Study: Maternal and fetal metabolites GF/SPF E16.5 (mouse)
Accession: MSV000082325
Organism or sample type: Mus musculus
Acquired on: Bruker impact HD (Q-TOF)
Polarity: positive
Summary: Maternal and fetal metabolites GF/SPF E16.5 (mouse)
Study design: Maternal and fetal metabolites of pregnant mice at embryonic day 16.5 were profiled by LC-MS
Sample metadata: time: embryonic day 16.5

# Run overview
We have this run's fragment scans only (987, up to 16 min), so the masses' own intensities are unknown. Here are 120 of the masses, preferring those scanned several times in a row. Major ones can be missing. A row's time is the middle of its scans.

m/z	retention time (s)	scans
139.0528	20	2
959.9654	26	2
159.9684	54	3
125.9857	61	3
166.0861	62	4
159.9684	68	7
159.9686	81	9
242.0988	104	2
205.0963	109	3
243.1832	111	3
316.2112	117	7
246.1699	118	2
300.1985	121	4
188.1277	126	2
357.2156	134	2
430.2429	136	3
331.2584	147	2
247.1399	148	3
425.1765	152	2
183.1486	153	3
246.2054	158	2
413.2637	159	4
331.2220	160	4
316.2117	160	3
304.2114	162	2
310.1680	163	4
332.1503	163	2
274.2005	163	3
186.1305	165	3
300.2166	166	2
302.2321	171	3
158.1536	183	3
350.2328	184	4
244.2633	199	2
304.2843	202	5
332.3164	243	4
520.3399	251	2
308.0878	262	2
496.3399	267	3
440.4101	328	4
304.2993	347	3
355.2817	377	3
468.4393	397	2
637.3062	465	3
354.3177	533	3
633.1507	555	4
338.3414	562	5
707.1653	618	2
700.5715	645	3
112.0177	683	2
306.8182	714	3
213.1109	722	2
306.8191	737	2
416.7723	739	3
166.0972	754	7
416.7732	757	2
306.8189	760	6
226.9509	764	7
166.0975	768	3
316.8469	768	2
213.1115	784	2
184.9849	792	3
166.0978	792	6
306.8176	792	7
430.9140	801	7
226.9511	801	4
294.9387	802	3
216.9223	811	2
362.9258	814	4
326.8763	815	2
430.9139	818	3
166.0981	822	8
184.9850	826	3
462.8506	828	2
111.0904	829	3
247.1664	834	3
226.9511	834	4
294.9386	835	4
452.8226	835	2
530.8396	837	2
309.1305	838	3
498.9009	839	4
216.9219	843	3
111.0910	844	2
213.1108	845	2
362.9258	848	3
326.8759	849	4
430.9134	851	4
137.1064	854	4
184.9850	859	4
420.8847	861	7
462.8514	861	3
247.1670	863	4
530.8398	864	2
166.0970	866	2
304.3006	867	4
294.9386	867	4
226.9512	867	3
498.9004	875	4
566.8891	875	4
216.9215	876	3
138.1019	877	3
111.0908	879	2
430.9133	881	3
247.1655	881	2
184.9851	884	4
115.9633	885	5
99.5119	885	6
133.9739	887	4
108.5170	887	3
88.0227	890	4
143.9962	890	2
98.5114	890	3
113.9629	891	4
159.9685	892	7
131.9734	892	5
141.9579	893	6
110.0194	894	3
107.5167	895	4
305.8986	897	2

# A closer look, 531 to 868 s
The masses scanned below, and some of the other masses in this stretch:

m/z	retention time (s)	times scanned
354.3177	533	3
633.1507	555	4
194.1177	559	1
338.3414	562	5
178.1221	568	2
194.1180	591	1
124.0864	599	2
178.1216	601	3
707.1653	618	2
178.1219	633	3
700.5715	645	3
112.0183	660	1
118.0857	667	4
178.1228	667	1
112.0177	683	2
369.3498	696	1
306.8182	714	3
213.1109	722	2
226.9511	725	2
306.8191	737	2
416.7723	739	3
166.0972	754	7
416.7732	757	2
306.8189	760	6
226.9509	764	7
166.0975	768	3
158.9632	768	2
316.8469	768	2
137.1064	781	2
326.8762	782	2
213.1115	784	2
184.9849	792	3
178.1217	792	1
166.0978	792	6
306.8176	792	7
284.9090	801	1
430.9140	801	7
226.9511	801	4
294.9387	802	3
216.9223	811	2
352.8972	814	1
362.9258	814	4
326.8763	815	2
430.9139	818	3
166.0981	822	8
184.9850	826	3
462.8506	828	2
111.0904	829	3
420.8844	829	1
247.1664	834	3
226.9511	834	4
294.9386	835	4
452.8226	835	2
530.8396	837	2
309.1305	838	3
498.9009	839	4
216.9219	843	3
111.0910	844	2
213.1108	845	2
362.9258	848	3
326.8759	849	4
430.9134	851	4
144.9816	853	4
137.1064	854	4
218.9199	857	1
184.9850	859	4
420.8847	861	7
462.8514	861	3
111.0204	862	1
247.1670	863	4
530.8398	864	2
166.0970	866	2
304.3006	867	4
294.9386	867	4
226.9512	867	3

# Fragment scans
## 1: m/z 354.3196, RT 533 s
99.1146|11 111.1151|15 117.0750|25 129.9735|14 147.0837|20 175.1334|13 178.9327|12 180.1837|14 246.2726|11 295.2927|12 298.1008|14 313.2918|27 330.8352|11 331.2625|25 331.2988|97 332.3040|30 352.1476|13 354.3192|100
Formula: undetermined. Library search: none.

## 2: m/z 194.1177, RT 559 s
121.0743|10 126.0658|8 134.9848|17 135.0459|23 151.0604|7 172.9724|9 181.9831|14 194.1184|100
Tentative composition C11H16NO2+.

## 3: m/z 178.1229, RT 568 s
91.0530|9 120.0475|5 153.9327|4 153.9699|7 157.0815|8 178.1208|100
Tentative composition C11H16NO+.

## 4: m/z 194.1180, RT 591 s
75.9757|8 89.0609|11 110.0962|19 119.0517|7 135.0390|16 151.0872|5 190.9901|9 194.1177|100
Ion C11H16NO2+, likely [M+H]+ of C11H15NO2; structure open.

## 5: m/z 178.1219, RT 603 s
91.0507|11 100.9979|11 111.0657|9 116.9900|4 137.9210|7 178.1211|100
Tentative composition C11H16NO+.

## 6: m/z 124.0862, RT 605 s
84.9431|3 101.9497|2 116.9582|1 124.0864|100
Tentative composition C6H10N3+.

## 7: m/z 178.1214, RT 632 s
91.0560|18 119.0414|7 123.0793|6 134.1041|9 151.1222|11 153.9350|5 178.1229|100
Tentative composition C11H16NO+. This scan alone may not settle the call.

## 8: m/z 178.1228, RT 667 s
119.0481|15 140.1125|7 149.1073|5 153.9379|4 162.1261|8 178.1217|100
Ion formula C11H16NO+; adduct and structure open.

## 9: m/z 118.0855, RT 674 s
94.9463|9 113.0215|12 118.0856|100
Tentative composition C5H12NO2+. This scan alone may not settle the call.

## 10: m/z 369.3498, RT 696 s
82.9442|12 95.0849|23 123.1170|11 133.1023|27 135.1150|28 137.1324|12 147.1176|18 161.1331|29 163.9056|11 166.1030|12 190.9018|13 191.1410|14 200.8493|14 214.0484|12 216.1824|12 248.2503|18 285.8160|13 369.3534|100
Ion formula C27H45+; adduct and structure open. This scan alone may not settle the call.

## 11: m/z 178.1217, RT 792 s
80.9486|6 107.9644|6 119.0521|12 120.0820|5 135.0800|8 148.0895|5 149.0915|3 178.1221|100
Tentative composition C11H16NO+. This scan alone may not settle the call.

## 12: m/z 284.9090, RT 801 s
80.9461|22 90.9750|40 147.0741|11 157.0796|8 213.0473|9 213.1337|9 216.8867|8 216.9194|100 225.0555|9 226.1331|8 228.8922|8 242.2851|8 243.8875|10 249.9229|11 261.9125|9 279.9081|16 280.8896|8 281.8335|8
Tentative composition C8HN2O4S3+.

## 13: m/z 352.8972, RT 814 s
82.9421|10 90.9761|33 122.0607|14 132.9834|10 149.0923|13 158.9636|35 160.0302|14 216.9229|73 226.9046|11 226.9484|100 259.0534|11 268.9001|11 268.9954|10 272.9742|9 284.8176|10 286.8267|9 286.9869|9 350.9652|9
Reads as inorganic or metal-containing ion. This scan alone may not settle the call. Confidence 0.68.

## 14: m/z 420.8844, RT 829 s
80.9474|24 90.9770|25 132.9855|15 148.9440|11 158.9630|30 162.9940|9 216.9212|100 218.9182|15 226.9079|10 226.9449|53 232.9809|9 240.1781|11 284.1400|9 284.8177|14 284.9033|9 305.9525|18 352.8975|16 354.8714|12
Reads as inorganic or metal-containing ion. This scan alone may not settle the call. Confidence 0.72.

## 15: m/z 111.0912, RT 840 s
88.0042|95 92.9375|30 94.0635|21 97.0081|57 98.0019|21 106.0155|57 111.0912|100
Tentative composition C6H11N2+. The call may need more than this one scan.

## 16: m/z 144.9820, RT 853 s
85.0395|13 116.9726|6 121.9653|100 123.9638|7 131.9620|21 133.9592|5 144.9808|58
Reads as inorganic or metal-containing ion. Confidence 0.80.

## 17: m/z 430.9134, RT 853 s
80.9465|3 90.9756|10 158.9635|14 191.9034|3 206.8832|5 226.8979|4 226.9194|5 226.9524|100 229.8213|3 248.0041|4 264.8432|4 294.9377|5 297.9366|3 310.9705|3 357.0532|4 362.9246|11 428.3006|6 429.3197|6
Reads as salt cluster ion. Confidence 0.80.

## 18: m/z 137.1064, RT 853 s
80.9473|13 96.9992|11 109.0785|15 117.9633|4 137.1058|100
Tentative composition C8H13N2+.

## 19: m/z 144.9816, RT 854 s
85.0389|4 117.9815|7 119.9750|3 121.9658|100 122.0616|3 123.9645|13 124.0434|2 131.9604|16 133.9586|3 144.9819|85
Reads as inorganic or metal-containing ion. Confidence 0.80.

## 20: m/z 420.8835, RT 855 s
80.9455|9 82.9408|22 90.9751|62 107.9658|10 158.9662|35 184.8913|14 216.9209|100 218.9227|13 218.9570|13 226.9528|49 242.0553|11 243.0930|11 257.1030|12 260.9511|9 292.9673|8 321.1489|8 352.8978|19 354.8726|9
Reads as inorganic or metal-containing ion. This scan alone may not settle the call. Confidence 0.72.

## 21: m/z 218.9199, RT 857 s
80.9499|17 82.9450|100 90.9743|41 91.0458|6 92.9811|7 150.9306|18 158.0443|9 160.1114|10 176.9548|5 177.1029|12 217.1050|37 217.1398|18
Reads as inorganic or metal-containing ion. Confidence 0.80.

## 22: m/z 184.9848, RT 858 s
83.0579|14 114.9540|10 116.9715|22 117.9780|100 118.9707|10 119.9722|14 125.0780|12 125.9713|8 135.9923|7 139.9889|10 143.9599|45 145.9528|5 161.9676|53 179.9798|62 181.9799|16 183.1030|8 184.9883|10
Reads as inorganic or metal-containing ion. Confidence 0.80.

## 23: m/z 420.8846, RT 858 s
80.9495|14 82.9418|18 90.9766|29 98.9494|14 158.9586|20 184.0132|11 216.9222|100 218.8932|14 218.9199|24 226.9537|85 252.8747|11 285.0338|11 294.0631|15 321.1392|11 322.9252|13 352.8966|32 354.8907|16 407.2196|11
Reads as inorganic or metal-containing ion. This scan alone may not settle the call. Confidence 0.78.

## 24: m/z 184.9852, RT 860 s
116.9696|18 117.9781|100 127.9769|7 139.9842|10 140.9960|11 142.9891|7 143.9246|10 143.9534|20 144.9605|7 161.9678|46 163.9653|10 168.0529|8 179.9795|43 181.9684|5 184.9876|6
Reads as inorganic or metal-containing ion. Confidence 0.80.

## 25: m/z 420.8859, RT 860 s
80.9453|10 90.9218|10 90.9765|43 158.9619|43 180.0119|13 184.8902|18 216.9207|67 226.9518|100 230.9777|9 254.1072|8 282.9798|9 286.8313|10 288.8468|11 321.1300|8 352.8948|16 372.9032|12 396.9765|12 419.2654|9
Reads as inorganic or metal-containing ion. This scan alone may not settle the call. Confidence 0.78.

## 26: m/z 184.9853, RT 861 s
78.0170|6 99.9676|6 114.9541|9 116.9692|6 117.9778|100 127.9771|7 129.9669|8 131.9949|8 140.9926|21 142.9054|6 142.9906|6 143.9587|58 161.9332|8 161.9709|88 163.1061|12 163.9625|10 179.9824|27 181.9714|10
Reads as inorganic or metal-containing ion. Confidence 0.80.

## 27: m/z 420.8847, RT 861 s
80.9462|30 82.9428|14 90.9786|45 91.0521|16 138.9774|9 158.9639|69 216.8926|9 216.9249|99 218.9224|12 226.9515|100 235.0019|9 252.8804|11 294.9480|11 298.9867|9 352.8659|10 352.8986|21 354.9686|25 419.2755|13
Reads as inorganic or metal-containing ion. Confidence 0.80.

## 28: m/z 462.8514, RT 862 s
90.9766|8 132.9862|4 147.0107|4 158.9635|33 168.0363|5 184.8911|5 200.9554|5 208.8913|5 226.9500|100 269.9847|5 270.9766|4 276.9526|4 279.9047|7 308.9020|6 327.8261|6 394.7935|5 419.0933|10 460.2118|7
Reads as inorganic or metal-containing ion. This scan alone may not settle the call. Confidence 0.52.

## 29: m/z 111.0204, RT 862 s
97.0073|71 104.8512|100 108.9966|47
Ion C2H8O3P+, likely [M+H]+ of C2H7O3P; structure open.

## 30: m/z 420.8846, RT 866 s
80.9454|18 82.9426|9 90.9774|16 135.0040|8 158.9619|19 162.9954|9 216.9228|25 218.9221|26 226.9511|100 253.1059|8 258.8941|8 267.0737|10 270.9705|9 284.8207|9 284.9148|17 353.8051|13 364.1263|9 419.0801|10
Reads as inorganic or metal-containing ion. This scan alone may not settle the call. Confidence 0.75.

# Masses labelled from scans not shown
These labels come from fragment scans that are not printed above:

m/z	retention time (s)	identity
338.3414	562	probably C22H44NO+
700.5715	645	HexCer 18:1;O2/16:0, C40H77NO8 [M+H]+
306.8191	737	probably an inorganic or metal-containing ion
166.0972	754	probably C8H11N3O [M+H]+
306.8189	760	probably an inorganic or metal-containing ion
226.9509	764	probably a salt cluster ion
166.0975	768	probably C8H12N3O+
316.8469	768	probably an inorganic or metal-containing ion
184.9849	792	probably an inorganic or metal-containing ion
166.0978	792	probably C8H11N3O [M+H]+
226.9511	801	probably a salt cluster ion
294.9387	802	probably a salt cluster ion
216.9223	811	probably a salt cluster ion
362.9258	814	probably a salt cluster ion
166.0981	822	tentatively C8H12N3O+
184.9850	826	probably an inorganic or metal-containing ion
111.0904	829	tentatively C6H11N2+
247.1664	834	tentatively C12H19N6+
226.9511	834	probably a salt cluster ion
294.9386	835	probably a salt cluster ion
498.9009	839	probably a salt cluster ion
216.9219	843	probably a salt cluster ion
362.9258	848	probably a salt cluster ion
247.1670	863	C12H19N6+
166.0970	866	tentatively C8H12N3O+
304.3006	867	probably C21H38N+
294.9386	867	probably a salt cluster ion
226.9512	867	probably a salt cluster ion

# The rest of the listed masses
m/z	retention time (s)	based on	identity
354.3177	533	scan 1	unknown
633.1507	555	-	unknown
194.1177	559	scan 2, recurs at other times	tentatively C11H16NO2+ (perhaps background, or a peak's tail)
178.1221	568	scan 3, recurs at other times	tentatively C11H16NO+ (perhaps background, or a peak's tail)
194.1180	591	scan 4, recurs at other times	probably C11H15NO2 [M+H]+ (perhaps background, or a peak's tail)
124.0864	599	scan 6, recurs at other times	tentatively C6H10N3+ (perhaps background, or a peak's tail)
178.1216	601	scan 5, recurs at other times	tentatively C11H16NO+ (perhaps background, or a peak's tail)
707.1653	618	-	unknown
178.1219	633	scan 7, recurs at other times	tentatively C11H16NO+ (perhaps background, or a peak's tail)
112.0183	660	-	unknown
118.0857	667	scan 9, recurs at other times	tentatively C5H12NO2+ (perhaps background, or a peak's tail)
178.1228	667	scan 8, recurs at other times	probably C11H16NO+ (perhaps background, or a peak's tail)
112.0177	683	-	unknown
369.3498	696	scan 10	probably C27H45+
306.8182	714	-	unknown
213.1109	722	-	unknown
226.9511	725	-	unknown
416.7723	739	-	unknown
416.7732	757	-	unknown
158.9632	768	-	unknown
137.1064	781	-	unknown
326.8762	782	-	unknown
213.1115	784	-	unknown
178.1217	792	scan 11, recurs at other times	tentatively C11H16NO+ (perhaps background, or a peak's tail)
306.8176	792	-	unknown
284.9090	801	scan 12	tentatively C8HN2O4S3+
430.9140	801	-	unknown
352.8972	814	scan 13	probably an inorganic or metal-containing ion
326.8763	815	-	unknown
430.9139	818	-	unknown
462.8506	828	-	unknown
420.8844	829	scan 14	probably an inorganic or metal-containing ion
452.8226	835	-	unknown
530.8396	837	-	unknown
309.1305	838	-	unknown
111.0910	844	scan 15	tentatively C6H11N2+
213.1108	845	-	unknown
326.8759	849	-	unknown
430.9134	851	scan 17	probably a salt cluster ion
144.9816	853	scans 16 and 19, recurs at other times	probably an inorganic or metal-containing ion (perhaps background, or a peak's tail)
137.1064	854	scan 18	tentatively C8H13N2+
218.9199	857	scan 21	probably an inorganic or metal-containing ion
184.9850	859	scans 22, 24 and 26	probably an inorganic or metal-containing ion
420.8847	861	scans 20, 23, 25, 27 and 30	probably an inorganic or metal-containing ion
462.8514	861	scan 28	probably an inorganic or metal-containing ion
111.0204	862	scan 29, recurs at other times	probably C2H7O3P [M+H]+ (perhaps background, or a peak's tail)
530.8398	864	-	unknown